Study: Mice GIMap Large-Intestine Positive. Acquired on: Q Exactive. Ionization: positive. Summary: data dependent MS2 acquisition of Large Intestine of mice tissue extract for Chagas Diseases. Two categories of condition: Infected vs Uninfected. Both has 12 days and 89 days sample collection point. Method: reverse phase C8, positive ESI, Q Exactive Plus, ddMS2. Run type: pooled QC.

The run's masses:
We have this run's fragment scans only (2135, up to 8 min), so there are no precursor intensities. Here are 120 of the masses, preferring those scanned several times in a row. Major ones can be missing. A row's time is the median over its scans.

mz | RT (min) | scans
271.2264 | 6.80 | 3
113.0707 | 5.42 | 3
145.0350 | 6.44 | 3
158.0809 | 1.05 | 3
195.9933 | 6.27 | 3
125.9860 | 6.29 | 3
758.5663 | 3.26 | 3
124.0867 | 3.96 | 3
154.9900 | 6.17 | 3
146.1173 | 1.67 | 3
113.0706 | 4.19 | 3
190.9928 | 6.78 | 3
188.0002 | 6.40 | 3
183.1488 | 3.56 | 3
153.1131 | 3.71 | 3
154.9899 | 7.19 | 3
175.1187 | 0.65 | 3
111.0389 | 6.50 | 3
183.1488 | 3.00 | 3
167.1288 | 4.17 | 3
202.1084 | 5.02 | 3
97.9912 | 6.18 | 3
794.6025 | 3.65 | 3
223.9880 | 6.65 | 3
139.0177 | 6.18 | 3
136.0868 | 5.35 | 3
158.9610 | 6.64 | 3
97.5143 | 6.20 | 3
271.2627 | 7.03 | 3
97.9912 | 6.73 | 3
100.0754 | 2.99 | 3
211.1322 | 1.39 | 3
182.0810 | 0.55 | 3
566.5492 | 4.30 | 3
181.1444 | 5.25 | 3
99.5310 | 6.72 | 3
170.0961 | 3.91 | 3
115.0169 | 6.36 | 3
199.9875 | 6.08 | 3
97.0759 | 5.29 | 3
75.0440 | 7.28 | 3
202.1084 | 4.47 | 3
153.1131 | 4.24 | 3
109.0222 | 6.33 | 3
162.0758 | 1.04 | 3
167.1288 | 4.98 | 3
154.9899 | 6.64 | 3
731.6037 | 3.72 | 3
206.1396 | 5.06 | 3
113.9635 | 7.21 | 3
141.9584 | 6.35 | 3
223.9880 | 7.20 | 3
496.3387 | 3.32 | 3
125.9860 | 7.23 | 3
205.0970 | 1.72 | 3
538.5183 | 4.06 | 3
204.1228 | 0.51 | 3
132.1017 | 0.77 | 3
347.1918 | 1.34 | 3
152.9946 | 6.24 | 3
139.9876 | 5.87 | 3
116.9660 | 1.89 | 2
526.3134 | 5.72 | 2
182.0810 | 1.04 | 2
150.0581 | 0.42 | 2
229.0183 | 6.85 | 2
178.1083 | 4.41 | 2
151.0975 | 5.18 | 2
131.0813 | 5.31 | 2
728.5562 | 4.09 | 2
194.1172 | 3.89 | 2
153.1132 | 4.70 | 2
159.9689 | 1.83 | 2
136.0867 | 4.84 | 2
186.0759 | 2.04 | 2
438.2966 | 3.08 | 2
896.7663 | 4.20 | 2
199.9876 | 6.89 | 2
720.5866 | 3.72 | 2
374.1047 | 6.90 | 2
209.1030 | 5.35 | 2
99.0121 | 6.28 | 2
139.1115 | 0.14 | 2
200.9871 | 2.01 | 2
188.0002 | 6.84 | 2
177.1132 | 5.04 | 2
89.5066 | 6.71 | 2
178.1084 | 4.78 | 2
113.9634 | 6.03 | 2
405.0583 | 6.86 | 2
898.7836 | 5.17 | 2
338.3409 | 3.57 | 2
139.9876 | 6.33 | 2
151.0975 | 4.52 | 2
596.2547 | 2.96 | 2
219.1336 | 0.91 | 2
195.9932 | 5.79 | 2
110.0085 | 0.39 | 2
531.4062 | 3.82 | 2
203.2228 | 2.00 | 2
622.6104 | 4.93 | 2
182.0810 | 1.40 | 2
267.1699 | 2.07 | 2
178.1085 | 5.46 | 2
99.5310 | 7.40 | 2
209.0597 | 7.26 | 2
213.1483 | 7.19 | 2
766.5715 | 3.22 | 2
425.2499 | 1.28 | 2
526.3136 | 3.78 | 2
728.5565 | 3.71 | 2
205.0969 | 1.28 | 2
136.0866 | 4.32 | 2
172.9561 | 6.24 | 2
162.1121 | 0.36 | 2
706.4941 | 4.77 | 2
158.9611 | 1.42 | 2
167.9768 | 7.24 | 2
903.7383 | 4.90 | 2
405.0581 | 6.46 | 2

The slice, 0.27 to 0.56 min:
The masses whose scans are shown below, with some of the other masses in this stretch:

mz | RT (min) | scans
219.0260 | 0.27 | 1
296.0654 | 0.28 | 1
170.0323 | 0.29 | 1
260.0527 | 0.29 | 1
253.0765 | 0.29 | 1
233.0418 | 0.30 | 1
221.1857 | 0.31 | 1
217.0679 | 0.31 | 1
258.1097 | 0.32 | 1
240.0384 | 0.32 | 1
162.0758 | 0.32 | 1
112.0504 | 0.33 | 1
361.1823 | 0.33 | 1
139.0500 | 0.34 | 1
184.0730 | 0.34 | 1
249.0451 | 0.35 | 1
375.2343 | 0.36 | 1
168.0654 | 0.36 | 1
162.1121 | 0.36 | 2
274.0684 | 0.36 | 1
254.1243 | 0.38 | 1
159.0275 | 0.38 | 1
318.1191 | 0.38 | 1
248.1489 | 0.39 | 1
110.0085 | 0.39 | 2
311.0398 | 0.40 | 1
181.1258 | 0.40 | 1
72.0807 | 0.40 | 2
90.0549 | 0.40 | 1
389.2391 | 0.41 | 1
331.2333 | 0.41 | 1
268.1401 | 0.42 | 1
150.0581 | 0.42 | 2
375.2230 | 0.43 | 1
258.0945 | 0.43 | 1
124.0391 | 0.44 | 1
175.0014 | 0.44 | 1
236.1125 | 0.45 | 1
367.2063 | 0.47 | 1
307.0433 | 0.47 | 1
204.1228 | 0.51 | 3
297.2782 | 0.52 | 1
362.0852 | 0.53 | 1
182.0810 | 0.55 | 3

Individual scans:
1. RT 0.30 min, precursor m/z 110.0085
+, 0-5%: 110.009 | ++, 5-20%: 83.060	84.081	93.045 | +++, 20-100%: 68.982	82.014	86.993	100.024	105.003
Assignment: Reads as magnesium adduct ion (MgC3H4NO2+). Estimated probability 0.97.

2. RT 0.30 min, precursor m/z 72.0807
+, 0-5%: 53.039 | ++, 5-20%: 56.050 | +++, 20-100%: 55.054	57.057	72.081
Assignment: Ion formula C4H10N+; adduct and structure open. May be an in-source fragment. Estimated probability 1.00.
Annotated peaks:
  55.054 C4H7+
  56.050 C3H6N+
  72.081 C4H10N+ precursor

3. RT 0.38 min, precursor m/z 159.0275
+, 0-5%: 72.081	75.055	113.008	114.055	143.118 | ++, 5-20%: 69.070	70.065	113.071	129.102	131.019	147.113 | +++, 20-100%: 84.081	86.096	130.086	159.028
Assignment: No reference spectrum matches. Formula: undetermined.

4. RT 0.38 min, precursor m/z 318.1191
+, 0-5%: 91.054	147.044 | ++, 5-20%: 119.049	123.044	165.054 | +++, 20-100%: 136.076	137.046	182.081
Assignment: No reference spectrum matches. Tentative formulas, best first: C14H16N5O4+ 0.88. If right, neutral C14H15N5O4, [M+H]+. Assuming C14H16N5O4+: fragment formulas: 182.081 C9H12NO3+, 165.054 C9H9O3+, 147.044 C9H7O2+, 137.046 C5H5N4O+, 136.076 C8H10NO+, 123.044 C7H7O2+, 119.049 C8H7O+.

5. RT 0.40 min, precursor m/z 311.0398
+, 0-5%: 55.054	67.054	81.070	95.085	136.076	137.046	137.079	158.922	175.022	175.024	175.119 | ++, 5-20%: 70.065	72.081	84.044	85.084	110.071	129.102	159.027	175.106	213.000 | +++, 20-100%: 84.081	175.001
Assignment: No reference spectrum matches. Formula: undetermined. By mass alone: 110.071 C5H8N3+, 84.081 C5H10N+, 84.044 C4H6NO+, 72.081 C4H10N+, 70.065 C4H8N+.

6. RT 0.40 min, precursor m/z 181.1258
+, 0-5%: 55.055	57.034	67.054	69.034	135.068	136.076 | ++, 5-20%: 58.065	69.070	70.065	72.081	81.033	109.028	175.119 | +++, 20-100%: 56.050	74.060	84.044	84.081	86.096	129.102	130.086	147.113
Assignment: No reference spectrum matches. Formula: undetermined.

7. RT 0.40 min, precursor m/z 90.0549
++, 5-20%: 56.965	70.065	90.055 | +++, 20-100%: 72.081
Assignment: Ion formula C3H8NO2+; adduct and structure open. Much of the strong signal is not assigned to this ion.

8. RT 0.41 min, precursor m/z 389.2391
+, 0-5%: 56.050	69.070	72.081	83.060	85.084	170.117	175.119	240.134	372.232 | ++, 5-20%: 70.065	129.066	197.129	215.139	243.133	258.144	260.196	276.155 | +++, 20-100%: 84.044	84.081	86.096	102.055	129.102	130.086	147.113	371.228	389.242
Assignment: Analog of glutaminylleucyllysine (CC(C)CC(NC(=O)C(N)CCC(N)=O)C(=O)NC(CCCCN)C(=O)O); mass difference +0.9840, +O -HN. Ion C17H33N4O6+, neutral C17H32N4O6. Suggests NH replaced by O (such as amide to acid). The formula is firmer than the structure.
Annotated peaks:
  70.065 C4H8N+
  72.081 C4H10N+
  83.060 C4H7N2+
  84.044 C4H6NO+
  84.081 C5H10N+
  86.096 C5H12N+
  102.055 C4H8NO2+
  129.066 C5H9N2O2+
  129.102 C6H13N2O+
  130.086 C6H12NO2+
  147.113 C6H15N2O2+
  170.117 C9H16NO2+
  175.119 C6H15N4O2+
  197.129 C10H17N2O2+
  215.139 C10H19N2O3+
  243.133 C11H19N2O4+
  258.144 C11H20N3O4+
  260.196 C12H26N3O3+
  371.228 C17H31N4O5+
  389.242 C17H33N4O6+ precursor

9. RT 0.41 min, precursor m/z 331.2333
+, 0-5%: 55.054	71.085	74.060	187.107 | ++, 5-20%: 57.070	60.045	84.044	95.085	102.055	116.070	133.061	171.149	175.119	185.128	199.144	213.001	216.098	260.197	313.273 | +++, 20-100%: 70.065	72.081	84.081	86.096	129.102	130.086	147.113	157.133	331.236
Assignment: Level 3: related to the [M+H]+ ion of isoleucylisoleucyllysine, CCC(C)C(N)C(=O)NC(C(=O)NC(CCCCN)C(=O)O)C(C)CC, with -C3H6 (-42.0470 Da). So [M+H]+ of C15H30N4O4. The link is tentative.
Annotated peaks:
  70.065 C4H8N+
  72.081 C4H10N+
  74.060 C3H8NO+
  84.044 C4H6NO+
  84.081 C5H10N+
  86.096 C5H12N+
  102.055 C4H8NO2+
  116.070 C5H10NO2+
  129.102 C6H13N2O+
  130.086 C6H12NO2+
  147.113 C6H15N2O2+
  157.133 C8H17N2O+
  185.128 C9H17N2O2+
  260.197 C12H26N3O3+
  331.236 C15H31N4O4+ precursor

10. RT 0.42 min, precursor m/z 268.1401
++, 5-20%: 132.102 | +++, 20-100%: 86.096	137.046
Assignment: Ion C11H18N5O3+, likely [M+H]+ of C11H17N5O3; structure open. Estimated probability 0.90. Class: Carboxylic acids and derivatives.
Annotated peaks:
  86.096 C5H12N+
  132.102 C6H14NO2+
  137.046 C5H5N4O+

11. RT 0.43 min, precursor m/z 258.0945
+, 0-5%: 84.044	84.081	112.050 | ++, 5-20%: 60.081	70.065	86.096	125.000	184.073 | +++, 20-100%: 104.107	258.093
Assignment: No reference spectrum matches. Tentative formulas, best first: C15H16NOS+ 0.65; C9H17NNaO6+ 0.28. If right, neutral C15H15NOS, [M+H]+. Assuming C15H16NOS+: assigned ions: 84.081 C5H10N+, 70.065 C4H8N+, 60.081 C3H10N+.

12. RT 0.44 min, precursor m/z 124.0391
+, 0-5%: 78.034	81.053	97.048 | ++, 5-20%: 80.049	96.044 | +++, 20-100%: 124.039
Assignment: Likely nicotinic acid, O=C(O)c1cccnc1 (C6H5NO2, [M+H]+). Estimated probability 0.87. Class: Pyridines and derivatives.
Structure candidates for C6H5NO2 [M+H]+, most likely first:
  nicotinic acid, O=C(O)c1cccnc1 87%
  not listed 13%
Annotated peaks:
  78.034 C5H4N+
  80.049 C5H6N+
  96.044 C5H6NO+
  124.039 C6H6NO2+ precursor

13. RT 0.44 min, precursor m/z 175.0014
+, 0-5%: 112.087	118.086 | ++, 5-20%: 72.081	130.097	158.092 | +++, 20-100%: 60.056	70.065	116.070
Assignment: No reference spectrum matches. Formula: undetermined.

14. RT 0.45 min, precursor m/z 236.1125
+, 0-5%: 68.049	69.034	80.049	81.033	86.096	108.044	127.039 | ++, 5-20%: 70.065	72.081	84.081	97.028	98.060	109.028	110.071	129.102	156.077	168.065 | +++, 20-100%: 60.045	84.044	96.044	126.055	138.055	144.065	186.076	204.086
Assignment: Likely Methyl 2-acetamido-2-deoxy-glucopyranoside, COC1OC(CO)C(O)C(O)C1NC(C)=O or a close isomer (C9H17NO6, [M+H]+). Estimated probability 0.83. Class: Organooxygen compounds.
Structure candidates for C9H17NO6 [M+H]+, most likely first:
  Methyl 2-acetamido-2-deoxy-glucopyranoside, COC1OC(CO)C(O)C(O)C1NC(C)=O 29%
  COC1OC(CO)C(O)C(NC(C)=O)C1O 4%
  COC1OC(C(O)CO)C(O)C1NC(C)=O 3%
  not listed 64%
Annotated peaks:
  60.045 C2H6NO+
  70.065 C4H8N+
  72.081 C4H10N+
  80.049 C5H6N+
  81.033 C5H5O+
  84.044 C4H6NO+
  84.081 C5H10N+
  86.096 C5H12N+
  96.044 C5H6NO+
  97.028 C5H5O2+
  98.060 C5H8NO+
  108.044 C6H6NO+
  109.028 C6H5O2+
  126.055 C6H8NO2+
  138.055 C7H8NO2+
  144.065 C6H10NO3+
  168.065 C8H10NO3+
  186.076 C8H12NO4+
  204.086 C8H14NO5+

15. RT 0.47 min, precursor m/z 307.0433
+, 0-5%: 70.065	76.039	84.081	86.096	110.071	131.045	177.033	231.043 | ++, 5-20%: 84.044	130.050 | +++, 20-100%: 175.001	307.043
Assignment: Likely Inosine, O=c1nc[nH]c2c1ncn2C1OC(CO)C(O)C1O (C10H12N4O5, [M+K]+). Estimated probability 0.82. Class: Purine nucleosides. This ion alone may not settle the call.
Annotated peaks:
  70.065 C4H8N+
  76.039 C2H6NO2+
  84.044 C4H6NO+
  84.081 C5H10N+
  130.050 C5H8NO3+
  175.001 C5H4KN4O+
  307.043 C10H12KN4O5+ precursor

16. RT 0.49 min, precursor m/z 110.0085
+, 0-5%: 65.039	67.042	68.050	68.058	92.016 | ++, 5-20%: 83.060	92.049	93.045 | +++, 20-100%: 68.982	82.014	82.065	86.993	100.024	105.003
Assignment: Reads as magnesium adduct ion (MgC3H4NO2+). Estimated probability 0.96.

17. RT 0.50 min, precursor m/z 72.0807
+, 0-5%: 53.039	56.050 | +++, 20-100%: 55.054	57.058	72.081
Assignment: Ion formula C4H10N+; adduct and structure open. Estimated probability 1.00.
Annotated peaks:
  55.054 C4H7+
  56.050 C3H6N+
  72.081 C4H10N+ precursor

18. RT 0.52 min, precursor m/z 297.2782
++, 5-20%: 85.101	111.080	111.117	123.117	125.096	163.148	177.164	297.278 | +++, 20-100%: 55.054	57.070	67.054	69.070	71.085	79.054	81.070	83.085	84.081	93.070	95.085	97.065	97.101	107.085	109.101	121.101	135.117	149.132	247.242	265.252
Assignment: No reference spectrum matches. Formula: undetermined. Losses from the precursor: CH4O to 265.252. By mass alone: 125.096 C8H13O+, 123.117 C9H15+, 111.117 C8H15+, 111.080 C7H11O+, 109.101 C8H13+, 97.101 C7H13+, 97.065 C6H9O+, 95.085 C7H11+, 93.070 C7H9+, 85.101 C6H13+, 84.081 C5H10N+, 83.085 C6H11+, 81.070 C6H9+, 79.054 C6H7+, 71.085 C5H11+, 69.070 C5H9+, 67.054 C5H7+, 57.070 C4H9+, 55.054 C4H7+.

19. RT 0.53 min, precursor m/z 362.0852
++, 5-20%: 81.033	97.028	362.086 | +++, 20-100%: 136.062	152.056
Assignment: Ion C11H17N5O7P+, likely [M+H]+ of C11H16N5O7P; structure open. Estimated probability 0.93.
Annotated peaks:
  81.033 C5H5O+
  97.028 C5H5O2+
  136.062 C5H6N5+
  152.056 C5H6N5O+
  362.086 C11H17N5O7P+ precursor

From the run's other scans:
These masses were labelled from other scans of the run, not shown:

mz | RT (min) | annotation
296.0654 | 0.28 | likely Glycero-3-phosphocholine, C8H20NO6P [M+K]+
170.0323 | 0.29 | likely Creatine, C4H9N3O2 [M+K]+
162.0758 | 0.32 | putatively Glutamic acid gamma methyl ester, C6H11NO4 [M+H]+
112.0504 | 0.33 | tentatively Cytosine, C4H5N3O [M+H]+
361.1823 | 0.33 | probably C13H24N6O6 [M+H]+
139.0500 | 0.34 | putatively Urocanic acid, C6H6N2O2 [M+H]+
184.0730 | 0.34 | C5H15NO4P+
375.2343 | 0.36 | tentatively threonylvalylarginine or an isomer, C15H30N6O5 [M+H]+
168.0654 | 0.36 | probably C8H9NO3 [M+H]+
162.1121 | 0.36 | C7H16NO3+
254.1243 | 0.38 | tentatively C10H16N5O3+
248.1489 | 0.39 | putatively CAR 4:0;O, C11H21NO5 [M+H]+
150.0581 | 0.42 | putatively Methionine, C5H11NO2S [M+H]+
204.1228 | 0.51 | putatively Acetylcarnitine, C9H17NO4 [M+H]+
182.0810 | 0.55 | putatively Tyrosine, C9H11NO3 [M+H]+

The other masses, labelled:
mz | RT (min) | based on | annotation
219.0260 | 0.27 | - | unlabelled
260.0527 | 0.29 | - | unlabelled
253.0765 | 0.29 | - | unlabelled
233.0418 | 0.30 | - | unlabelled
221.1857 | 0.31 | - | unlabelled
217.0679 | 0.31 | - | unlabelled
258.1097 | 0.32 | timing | probably [M+H]+ of the molecule that gives 296.0654 (likely Glycero-3-phosphocholine)
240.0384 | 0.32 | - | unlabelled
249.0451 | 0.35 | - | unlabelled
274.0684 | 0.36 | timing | probably [M+K]+ of the molecule that gives 236.1125 (likely Methyl 2-acetamido-2-deoxy-glucopyranoside or an isomer)
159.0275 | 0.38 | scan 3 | unlabelled
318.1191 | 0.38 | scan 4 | unlabelled
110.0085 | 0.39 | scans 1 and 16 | probably a magnesium adduct ion
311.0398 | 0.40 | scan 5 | unlabelled
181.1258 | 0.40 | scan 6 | unlabelled
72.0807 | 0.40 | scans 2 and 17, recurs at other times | C4H10N+ (perhaps background, or a peak's tail)
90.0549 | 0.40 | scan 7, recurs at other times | probably C3H8NO2+ (the spectrum may be mixed) (perhaps background, or a peak's tail)
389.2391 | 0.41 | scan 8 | C17H33N4O6+
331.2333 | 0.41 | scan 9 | probably C15H30N4O4 [M+H]+
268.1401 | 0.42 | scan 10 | probably C11H17N5O3 [M+H]+
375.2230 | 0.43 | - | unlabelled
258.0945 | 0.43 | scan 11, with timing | probably [M+Na]+ of the molecule that gives 236.1125 (likely Methyl 2-acetamido-2-deoxy-glucopyranoside or an isomer)
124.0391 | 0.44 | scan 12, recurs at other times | likely nicotinic acid, C6H5NO2 [M+H]+ (perhaps background, or a peak's tail)
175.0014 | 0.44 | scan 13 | unlabelled
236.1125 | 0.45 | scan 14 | likely Methyl 2-acetamido-2-deoxy-glucopyranoside or an isomer, C9H17NO6 [M+H]+
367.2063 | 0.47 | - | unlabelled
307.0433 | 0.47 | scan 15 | likely Inosine, C10H12N4O5 [M+K]+
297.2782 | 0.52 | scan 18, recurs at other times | unlabelled (perhaps background, or a peak's tail)
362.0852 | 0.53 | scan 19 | probably C11H16N5O7P [M+H]+

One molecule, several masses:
- At 0.28 min, 2 masses probably come from one molecule, likely Glycero-3-phosphocholine (C8H20NO6P): 296.0654 [M+K]+ and 258.1097 [M+H]+.
- At 0.45 min, 3 masses probably come from one molecule, likely Methyl 2-acetamido-2-deoxy-glucopyranoside or an isomer (C9H17NO6): 236.1125 [M+H]+, 258.0945 [M+Na]+ and 274.0684 [M+K]+.